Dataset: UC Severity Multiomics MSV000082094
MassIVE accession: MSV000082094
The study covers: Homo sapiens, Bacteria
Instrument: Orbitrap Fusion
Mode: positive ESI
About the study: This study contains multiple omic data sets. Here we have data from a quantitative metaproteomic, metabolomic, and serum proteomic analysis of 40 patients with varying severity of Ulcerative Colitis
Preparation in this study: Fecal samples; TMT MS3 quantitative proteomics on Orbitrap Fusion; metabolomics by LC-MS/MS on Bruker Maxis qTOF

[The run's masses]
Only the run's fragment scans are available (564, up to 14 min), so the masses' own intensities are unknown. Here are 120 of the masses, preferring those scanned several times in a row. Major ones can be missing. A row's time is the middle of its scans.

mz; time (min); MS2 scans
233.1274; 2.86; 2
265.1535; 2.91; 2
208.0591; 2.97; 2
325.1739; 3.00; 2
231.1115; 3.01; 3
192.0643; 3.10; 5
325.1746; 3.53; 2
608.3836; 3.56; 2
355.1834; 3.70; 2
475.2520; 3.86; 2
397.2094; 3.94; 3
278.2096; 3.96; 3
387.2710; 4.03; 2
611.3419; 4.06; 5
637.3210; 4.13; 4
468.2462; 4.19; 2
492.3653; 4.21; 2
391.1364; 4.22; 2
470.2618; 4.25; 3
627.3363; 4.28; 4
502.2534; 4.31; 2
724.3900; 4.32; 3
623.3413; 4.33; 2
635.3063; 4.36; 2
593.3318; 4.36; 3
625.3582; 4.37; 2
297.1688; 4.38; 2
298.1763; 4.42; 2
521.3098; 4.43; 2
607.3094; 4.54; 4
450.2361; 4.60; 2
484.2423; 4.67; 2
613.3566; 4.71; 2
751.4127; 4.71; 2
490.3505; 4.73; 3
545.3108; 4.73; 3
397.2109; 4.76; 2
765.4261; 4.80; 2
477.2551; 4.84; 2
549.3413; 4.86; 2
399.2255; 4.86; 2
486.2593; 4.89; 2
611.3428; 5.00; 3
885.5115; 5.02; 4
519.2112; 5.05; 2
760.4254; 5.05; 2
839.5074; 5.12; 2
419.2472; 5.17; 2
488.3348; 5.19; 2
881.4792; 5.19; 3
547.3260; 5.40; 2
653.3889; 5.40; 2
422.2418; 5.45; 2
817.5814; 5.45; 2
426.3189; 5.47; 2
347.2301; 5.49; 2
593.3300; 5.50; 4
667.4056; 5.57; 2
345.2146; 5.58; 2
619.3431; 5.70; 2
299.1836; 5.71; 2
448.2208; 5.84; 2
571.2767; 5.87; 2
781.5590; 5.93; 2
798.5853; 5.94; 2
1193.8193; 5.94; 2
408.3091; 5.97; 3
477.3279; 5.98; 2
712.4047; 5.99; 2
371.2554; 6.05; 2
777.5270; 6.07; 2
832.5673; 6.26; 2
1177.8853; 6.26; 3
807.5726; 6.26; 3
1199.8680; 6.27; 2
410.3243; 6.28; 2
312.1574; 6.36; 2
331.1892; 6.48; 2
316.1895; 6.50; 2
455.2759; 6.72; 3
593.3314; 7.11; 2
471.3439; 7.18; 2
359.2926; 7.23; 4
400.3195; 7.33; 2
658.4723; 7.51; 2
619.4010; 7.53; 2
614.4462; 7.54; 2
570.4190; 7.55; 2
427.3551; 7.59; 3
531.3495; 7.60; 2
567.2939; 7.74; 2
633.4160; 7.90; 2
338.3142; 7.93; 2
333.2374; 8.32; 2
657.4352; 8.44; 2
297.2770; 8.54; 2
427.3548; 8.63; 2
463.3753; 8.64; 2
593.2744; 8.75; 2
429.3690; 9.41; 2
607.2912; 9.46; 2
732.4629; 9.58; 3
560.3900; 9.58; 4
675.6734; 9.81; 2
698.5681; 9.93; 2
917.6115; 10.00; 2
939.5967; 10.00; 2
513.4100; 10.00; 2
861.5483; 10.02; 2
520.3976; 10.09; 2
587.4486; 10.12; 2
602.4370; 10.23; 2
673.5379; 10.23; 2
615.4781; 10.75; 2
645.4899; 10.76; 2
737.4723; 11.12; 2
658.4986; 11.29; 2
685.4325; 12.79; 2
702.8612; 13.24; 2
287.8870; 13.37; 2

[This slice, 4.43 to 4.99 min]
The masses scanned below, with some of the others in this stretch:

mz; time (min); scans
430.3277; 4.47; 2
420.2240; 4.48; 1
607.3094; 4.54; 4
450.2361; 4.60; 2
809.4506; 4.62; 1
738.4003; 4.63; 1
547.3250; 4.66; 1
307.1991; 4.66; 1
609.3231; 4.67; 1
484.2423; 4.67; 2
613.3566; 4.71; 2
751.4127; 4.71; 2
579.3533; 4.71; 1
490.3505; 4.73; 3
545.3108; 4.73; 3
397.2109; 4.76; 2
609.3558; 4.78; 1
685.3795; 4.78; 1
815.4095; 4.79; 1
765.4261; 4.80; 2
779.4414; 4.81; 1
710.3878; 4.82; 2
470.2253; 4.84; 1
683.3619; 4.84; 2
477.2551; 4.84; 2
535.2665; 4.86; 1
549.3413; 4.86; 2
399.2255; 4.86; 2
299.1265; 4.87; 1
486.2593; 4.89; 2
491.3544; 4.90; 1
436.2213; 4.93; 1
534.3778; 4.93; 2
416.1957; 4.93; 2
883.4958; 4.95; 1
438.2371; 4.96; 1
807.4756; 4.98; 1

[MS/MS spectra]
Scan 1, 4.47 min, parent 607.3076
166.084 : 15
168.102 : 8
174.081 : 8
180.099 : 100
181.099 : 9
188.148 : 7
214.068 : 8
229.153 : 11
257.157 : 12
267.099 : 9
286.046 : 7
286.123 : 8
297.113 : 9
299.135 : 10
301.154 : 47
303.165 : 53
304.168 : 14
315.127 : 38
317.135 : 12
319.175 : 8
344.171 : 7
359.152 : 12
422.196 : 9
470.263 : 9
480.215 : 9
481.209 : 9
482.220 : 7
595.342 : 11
Ion formula probably C33H43N4O7+. Likely class: Tetrapyrroles and derivatives.
Peaks:
  168.102 C9H14NO2+
  181.099 C14H13+
  229.153 C11H21N2O3+
  267.099 C17H15O3+
  286.123 C20H16NO+
  299.135 C12H19N4O5+
  301.154 C17H21N2O3+
  303.165 C12H23N4O5+
  315.127 C12H19N4O6+
  344.171 C16H26NO7+
  422.196 C25H28NO5+
  470.263 C26H36N3O5+
  480.215 C31H30NO4+
Chance of each structure for C33H42N4O7 [M+H]+:
  CCC1=C(C)C(Cc2[nH]c(CC34NC(C=C5NC(=O)C(C)C5CC)=C(C)C3(CCC(=O)O)O4)c(CCC(=O)O)c2C)=NC1=O (0.10)
  C=CC1=C(C)C(Cc2[nH]c(Cc3[nH]c(C=C4NC(=O)C(C)C4CC)c(C)c3CC(O)C(=O)O)c(CCC(=O)O)c2C)NC1=O (0.04)
  none of these (0.86)

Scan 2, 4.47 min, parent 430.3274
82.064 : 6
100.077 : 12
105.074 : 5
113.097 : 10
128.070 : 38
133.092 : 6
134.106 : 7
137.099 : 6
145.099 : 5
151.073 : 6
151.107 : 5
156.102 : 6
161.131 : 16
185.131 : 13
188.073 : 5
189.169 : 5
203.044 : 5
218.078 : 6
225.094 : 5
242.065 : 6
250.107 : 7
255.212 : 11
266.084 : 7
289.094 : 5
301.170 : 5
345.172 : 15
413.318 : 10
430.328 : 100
Ion formula probably C27H44NO3+.

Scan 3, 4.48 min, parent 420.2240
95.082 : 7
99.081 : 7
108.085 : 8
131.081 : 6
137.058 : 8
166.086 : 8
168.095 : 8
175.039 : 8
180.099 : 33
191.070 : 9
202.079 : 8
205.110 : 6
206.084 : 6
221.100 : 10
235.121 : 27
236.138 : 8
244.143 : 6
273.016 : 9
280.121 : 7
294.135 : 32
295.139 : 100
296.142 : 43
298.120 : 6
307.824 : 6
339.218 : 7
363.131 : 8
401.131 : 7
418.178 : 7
Ion formula probably C25H30N3O3+. A better scan would help confirm this. Some main peaks are unassigned, so the spectrum may be mixed.

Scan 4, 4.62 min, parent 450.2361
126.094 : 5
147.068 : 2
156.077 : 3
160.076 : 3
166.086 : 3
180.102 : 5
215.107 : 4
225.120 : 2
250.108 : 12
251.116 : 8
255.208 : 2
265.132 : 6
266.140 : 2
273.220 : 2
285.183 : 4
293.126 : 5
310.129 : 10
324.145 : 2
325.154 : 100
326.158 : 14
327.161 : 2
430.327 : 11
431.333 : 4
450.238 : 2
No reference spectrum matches. Tentative formulas, best first: C26H32N3O4+, score 0.32.

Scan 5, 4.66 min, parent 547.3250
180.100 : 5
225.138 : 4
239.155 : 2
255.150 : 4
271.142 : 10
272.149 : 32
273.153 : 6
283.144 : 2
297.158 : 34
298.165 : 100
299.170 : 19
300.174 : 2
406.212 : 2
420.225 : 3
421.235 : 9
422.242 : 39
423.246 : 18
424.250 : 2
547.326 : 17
Ion formula probably C32H43N4O4+. A better scan would help confirm this.
Peaks:
  180.100 C10H14NO2+
  271.142 C16H19N2O2+
  297.158 C18H21N2O2+
  421.235 C27H33O4+
  422.242 C25H32N3O3+
  547.326 C32H43N4O4+ precursor

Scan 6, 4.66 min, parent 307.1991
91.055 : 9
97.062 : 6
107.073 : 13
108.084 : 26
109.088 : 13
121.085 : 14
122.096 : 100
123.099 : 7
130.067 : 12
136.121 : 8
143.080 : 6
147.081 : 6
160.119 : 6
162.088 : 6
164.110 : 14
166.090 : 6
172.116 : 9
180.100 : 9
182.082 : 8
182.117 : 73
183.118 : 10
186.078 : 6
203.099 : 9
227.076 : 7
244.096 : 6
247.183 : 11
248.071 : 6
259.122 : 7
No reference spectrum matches. Tentative formulas, best first: C17H27N2O3+, score 0.32. By mass alone: 122.096 C8H12N+, 121.085 C5H13O3+, 91.055 C7H7+.

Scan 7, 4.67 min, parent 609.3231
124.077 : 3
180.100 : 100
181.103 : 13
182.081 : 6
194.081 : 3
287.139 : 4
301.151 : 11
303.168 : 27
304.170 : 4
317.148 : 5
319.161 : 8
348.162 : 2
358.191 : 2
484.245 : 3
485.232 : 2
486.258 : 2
C33H45N4O7+; most likely C33H44N4O7 as [M+H]+. No structure assigned. Likely class: Tetrapyrroles and derivatives.
Peaks:
  182.081 C9H12NO3+
  303.168 C17H23N2O3+
  317.148 C17H21N2O4+
  319.161 C12H23N4O6+

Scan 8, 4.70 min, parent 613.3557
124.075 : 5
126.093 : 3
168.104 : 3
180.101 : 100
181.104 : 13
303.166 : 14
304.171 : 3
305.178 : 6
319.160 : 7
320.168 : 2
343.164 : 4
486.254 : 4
Ion formula probably C33H49N4O7+.
Peaks:
  124.075 C7H10NO+
  180.101 C10H14NO2+
  303.166 C12H23N4O5+
  319.160 C12H23N4O6+
  343.164 C19H23N2O4+

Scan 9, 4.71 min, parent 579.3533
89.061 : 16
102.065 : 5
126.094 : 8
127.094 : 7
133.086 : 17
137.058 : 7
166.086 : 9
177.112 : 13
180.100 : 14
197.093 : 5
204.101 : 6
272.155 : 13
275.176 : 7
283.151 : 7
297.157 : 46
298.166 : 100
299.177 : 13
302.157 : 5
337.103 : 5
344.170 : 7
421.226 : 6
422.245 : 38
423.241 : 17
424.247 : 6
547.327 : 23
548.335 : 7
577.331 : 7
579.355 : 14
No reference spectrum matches. No formula scored well. Neutral losses: CH4O to 547.327. By mass alone: 102.065 C3H8N3O+.

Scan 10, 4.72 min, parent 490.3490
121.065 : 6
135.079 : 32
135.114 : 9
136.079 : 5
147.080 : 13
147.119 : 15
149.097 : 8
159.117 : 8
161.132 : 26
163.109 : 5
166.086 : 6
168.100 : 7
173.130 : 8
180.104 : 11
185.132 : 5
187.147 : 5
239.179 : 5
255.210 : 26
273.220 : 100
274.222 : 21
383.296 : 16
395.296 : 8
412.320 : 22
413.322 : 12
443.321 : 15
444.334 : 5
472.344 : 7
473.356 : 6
C29H48NO5+; most likely C29H47NO5 as [M+H]+. No structure assigned. Likely class: Steroids and steroid derivatives.
Peaks:
  121.065 C8H9O+
  135.079 C9H11O+
  147.080 C10H11O+
  149.097 C10H13O+
  159.117 C12H15+
  161.132 C12H17+
  166.086 C9H12NO2+
  168.100 C9H14NO2+
  173.130 C13H17+
  185.132 C14H17+
  187.147 C14H19+
  239.179 C18H23+
  255.210 C19H27+
  273.220 C19H29O+
  412.320 C27H42NO2+ (loss of C2H6O3)
  413.322 C24H45O5+ (loss of C5H3N)
  472.344 C29H46NO4+ (loss of H2O)
Chance of each structure for C29H47NO5 [M+H]+:
  CC(=O)OC1CC(CO)CNC12OC1CC3C4CCC5CC(O)CCC5(C)C4CCC3(C)C1C2C (in silico) (0.10)
  none of these (0.90)

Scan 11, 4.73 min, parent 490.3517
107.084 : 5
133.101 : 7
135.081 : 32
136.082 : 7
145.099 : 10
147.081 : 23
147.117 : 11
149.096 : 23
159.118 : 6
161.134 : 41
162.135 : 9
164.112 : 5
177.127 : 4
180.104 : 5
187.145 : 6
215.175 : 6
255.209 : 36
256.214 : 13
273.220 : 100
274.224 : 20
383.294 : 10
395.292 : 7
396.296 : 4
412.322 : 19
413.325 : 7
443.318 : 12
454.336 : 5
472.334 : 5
C29H48NO5+; most likely C29H47NO5 as [M+H]+. No structure assigned. Likely class: Steroids and steroid derivatives.
Peaks:
  107.084 C8H11+
  133.101 C10H13+
  145.099 C11H13+
  147.081 C10H11O+
  147.117 C11H15+
  149.096 C10H13O+
  177.127 C12H17O+
  255.209 C19H27+
  273.220 C19H29O+
  383.294 C26H39O2+
  395.292 C27H39O2+
  412.322 C27H42NO2+ (loss of C2H6O3)
Chance of each structure for C29H47NO5 [M+H]+:
  CC(=O)OC1CC(CO)CNC12OC1CC3C4CCC5CC(O)CCC5(C)C4CCC3(C)C1C2C (in silico) (0.10)
  none of these (0.90)

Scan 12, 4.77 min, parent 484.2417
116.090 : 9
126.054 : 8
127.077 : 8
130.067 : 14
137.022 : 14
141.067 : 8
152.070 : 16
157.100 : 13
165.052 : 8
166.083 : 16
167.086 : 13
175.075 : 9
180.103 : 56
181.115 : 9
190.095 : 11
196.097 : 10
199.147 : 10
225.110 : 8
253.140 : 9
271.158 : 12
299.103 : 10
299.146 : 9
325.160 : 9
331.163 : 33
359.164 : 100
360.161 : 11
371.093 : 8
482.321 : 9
C26H34N3O6+; most likely C26H33N3O6 as [M+H]+. No structure assigned. Likely class: Tetrapyrroles and derivatives. A better scan would help confirm this.
Peaks:
  126.054 C6H8NO2+
  137.022 C7H5O3+
  152.070 C8H10NO2+
  157.100 C12H13+
  167.086 C13H11+
  175.075 C11H11O2+
  180.103 C10H14NO2+
  196.097 C10H14NO3+
  199.147 C15H19+
  225.110 C12H17O4+
  299.103 C16H15N2O4+
  331.163 C18H23N2O4+
  359.164 C24H23O3+

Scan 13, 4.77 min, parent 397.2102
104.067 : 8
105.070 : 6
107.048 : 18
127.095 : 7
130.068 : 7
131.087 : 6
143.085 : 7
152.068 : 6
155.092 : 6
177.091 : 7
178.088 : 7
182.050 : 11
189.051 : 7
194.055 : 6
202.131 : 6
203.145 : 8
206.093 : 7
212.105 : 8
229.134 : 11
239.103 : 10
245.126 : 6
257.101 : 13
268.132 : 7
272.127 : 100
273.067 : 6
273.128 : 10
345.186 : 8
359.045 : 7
C23H29N2O4+; most likely C23H28N2O4 as [M+H]+. No structure assigned.
Peaks:
  105.070 C8H9+
  107.048 C7H7O+
  143.085 C11H11+
  177.091 C11H13O2+
  212.105 C14H14NO+
  229.134 C14H17N2O+
  239.103 C11H15N2O4+
  245.126 C14H17N2O2+
  268.132 C17H18NO2+
  272.127 C16H18NO3+

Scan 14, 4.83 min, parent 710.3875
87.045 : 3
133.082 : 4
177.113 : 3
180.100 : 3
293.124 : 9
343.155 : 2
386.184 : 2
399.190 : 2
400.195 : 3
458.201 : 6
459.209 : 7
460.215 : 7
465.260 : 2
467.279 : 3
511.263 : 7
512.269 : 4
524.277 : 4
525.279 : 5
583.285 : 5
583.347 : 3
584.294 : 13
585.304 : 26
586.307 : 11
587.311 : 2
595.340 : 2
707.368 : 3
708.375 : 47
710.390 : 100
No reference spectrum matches. Tentative formulas, best first: C40H56NO10+, score 0.16.

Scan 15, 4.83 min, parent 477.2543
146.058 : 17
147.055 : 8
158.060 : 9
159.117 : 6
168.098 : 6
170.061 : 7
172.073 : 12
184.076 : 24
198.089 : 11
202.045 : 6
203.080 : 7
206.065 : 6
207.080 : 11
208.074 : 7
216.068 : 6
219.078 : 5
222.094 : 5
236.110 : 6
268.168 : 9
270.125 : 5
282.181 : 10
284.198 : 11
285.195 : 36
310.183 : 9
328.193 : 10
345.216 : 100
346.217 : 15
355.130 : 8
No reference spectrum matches. No formula scored well. Neutral losses: C5H8O4 to 345.216. By mass alone: 159.117 C12H15+.

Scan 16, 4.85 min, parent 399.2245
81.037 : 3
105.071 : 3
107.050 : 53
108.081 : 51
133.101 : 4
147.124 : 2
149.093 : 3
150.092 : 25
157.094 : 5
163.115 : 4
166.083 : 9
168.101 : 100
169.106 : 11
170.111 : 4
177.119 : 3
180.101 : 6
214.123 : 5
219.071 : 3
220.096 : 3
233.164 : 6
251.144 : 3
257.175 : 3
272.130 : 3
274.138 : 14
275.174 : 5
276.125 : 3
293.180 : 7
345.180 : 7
C23H31N2O4+; most likely C23H30N2O4 as [M+H]+. No structure assigned.
Peaks:
  107.050 C7H7O+
  108.081 C7H10N+
  133.101 C10H13+
  168.101 C9H14NO2+
  180.101 C10H14NO2+
  214.123 C14H16NO+
  233.164 C14H21N2O+
  275.174 C16H23N2O2+
  345.180 C19H25N2O4+ (loss of C4H6)

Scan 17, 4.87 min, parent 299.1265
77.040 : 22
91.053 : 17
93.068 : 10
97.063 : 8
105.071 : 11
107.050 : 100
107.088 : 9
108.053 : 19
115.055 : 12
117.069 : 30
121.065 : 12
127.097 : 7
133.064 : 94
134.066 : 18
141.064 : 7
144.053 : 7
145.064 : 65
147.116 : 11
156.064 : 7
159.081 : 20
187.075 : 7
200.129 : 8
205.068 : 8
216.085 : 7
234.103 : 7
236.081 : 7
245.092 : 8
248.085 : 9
Likely Enterolactone, O=C1OCC(Cc2cccc(O)c2)C1Cc1cccc(O)c1 (C18H18O4, [M+H]+). Likely class: Furanoid lignans.
Peaks:
  91.053 C7H7+ benzyl/tropylium
  93.068 C7H9+
  107.050 C7H7O+ (*Cc1cccc(O)c1)
  117.069 C9H9+
  121.065 C8H9O+
  133.064 C9H9O+
  145.064 C10H9O+
  147.116 C11H15+
  159.081 C11H11O+
  187.075 C12H11O2+
Chance of each structure for C18H18O4 [M+H]+:
  Enterolactone, O=C1OCC(Cc2cccc(O)c2)C1Cc1cccc(O)c1 (0.81)
  4,5-bis[(3-hydroxyphenyl)methyl]oxolan-3-one, O=C1COC(Cc2cccc(O)c2)C1Cc1cccc(O)c1 (0.06)
  none of these (0.13)

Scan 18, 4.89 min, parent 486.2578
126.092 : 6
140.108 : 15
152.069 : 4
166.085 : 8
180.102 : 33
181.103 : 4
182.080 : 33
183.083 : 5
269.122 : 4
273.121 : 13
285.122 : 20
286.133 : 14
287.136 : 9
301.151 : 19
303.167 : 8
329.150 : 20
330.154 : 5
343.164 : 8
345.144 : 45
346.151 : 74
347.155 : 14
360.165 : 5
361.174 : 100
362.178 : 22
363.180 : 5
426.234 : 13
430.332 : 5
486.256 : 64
C26H36N3O6+; most likely C26H35N3O6 as [M+H]+. No structure assigned.
Peaks:
  126.092 C7H12NO+
  166.085 C9H12NO2+
  180.102 C10H14NO2+
  182.080 C9H12NO3+
  273.121 C15H17N2O3+
  285.122 C16H17N2O3+
  343.164 C19H23N2O4+
  345.144 C18H21N2O5+
  361.174 C19H25N2O5+
  426.234 C24H32N3O4+ (loss of C2H4O2)
  486.256 C26H36N3O6+ precursor

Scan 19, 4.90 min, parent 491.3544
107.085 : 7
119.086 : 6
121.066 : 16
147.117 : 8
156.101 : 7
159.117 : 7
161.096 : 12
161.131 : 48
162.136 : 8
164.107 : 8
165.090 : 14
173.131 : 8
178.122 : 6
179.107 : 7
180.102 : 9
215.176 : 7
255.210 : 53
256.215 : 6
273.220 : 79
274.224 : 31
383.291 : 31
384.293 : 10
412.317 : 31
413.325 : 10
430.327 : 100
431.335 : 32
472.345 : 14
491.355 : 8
C29H48NO5+; most likely C29H47NO5 as [M+H]+. No structure assigned. Likely class: Steroids and steroid derivatives. What was isolated is the M+1 isotope of that ion.

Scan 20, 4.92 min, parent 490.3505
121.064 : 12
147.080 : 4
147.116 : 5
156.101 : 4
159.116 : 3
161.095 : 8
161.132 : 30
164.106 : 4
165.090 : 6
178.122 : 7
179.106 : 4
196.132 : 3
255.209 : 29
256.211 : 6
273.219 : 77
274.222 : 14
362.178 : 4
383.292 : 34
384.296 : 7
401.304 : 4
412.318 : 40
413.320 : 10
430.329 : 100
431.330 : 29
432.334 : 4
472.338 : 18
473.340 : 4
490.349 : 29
C29H48NO5+; most likely C29H47NO5 as [M+H]+. No structure assigned. Likely class: Steroids and steroid derivatives.
Peaks:
  121.064 C8H9O+
  147.080 C10H11O+
  147.116 C11H15+
  156.101 C8H14NO2+
  161.095 C11H13O+
  161.132 C12H17+
  165.090 C10H13O2+
  178.122 C11H16NO+
  255.209 C19H27+
  273.219 C19H29O+
  383.292 C26H39O2+
  412.318 C27H42NO2+ (loss of C2H6O3)
  430.329 C27H44NO3+ (loss of C2H4O2)
  472.338 C29H46NO4+ (loss of H2O)
  490.349 C29H48NO5+ precursor
Chance of each structure for C29H47NO5 [M+H]+:
  CC(=O)OC1CC(CO)CNC12OC1CC3C4CCC5CC(O)CCC5(C)C4CCC3(C)C1C2C (in silico) (0.15)
  CC(=O)OC1CCC2(C)C(CCC3C2CCC2(C)C3CC3OC4(NCC(CO)CC4O)C(C)C32)C1 (in silico) (0.03)
  none of these (0.82)

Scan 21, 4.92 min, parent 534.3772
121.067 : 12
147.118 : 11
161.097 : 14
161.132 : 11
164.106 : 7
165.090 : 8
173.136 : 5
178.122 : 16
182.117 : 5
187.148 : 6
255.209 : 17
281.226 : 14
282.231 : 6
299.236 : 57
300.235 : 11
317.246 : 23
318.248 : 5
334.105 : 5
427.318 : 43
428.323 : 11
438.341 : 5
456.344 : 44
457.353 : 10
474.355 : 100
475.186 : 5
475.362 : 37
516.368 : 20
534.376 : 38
C31H52NO6+; most likely C31H51NO6 as [M+H]+. No structure assigned.
Peaks:
  161.097 C11H13O+
  161.132 C12H17+
  164.106 C10H14NO+
  165.090 C10H13O2+
  178.122 C11H16NO+
  182.117 C10H16NO2+
  187.148 C14H19+
  255.209 C19H27+
  281.226 C21H29+
  299.236 C21H31O+
  317.246 C21H33O2+
  427.318 C28H43O3+
  456.344 C29H46NO3+ (loss of C2H6O3)
  474.355 C29H48NO4+ (loss of C2H4O2)
  516.368 C31H50NO5+ (loss of H2O)
  534.376 C31H52NO6+ precursor

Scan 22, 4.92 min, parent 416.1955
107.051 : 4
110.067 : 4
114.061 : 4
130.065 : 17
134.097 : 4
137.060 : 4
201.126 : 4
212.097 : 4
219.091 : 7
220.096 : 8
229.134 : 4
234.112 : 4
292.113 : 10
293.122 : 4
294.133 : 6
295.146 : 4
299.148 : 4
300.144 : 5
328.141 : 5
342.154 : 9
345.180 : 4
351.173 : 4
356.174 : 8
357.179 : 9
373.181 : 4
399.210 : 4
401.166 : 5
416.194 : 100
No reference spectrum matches. No formula scored well. Neutral losses: C2H4O2 to 356.174. By mass alone: 137.060 C8H9O2+, 134.097 C9H12N+, 130.065 C9H8N+. Possible markers: 130.065 (indole methylene).

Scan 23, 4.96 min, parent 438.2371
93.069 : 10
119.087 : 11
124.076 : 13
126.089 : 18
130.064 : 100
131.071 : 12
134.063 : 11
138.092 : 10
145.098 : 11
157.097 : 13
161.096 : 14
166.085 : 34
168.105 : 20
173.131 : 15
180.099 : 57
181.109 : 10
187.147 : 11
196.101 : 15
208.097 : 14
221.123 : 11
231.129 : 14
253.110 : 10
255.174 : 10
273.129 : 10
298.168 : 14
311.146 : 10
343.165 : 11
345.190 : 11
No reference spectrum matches. No formula scored well. By mass alone: 138.092 C8H12NO+, 130.064 C9H8N+. Possible markers: 130.064 (indole methylene).

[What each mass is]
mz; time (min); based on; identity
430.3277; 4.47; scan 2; tentatively C27H44NO3+
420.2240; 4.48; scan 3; tentatively C25H30N3O3+ (the spectrum may be mixed)
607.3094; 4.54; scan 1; tentatively C33H43N4O7+
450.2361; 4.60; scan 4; unlabelled
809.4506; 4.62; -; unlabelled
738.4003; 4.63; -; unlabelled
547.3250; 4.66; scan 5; tentatively C32H43N4O4+
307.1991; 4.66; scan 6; unlabelled
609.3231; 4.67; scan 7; probably C33H44N4O7 [M+H]+
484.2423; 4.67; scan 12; probably C26H33N3O6 [M+H]+
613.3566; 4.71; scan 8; tentatively C33H49N4O7+
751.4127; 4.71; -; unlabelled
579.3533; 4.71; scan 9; unlabelled
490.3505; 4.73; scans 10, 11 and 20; probably C29H47NO5 [M+H]+
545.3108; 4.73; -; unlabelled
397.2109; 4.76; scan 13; probably C23H28N2O4 [M+H]+
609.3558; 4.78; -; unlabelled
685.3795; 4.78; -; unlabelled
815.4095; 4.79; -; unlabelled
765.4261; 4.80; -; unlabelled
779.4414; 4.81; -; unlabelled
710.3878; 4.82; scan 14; unlabelled
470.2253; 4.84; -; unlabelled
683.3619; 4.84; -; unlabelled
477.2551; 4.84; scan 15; unlabelled
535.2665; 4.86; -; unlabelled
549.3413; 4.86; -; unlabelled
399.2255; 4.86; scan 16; probably C23H30N2O4 [M+H]+
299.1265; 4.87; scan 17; likely Enterolactone, C18H18O4 [M+H]+
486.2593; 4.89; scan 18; probably C26H35N3O6 [M+H]+
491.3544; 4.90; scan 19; perhaps an isotope peak of C29H48NO5+
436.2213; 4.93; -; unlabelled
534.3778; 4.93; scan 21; probably C31H51NO6 [M+H]+
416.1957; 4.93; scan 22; unlabelled
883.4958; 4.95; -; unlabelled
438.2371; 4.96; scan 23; unlabelled
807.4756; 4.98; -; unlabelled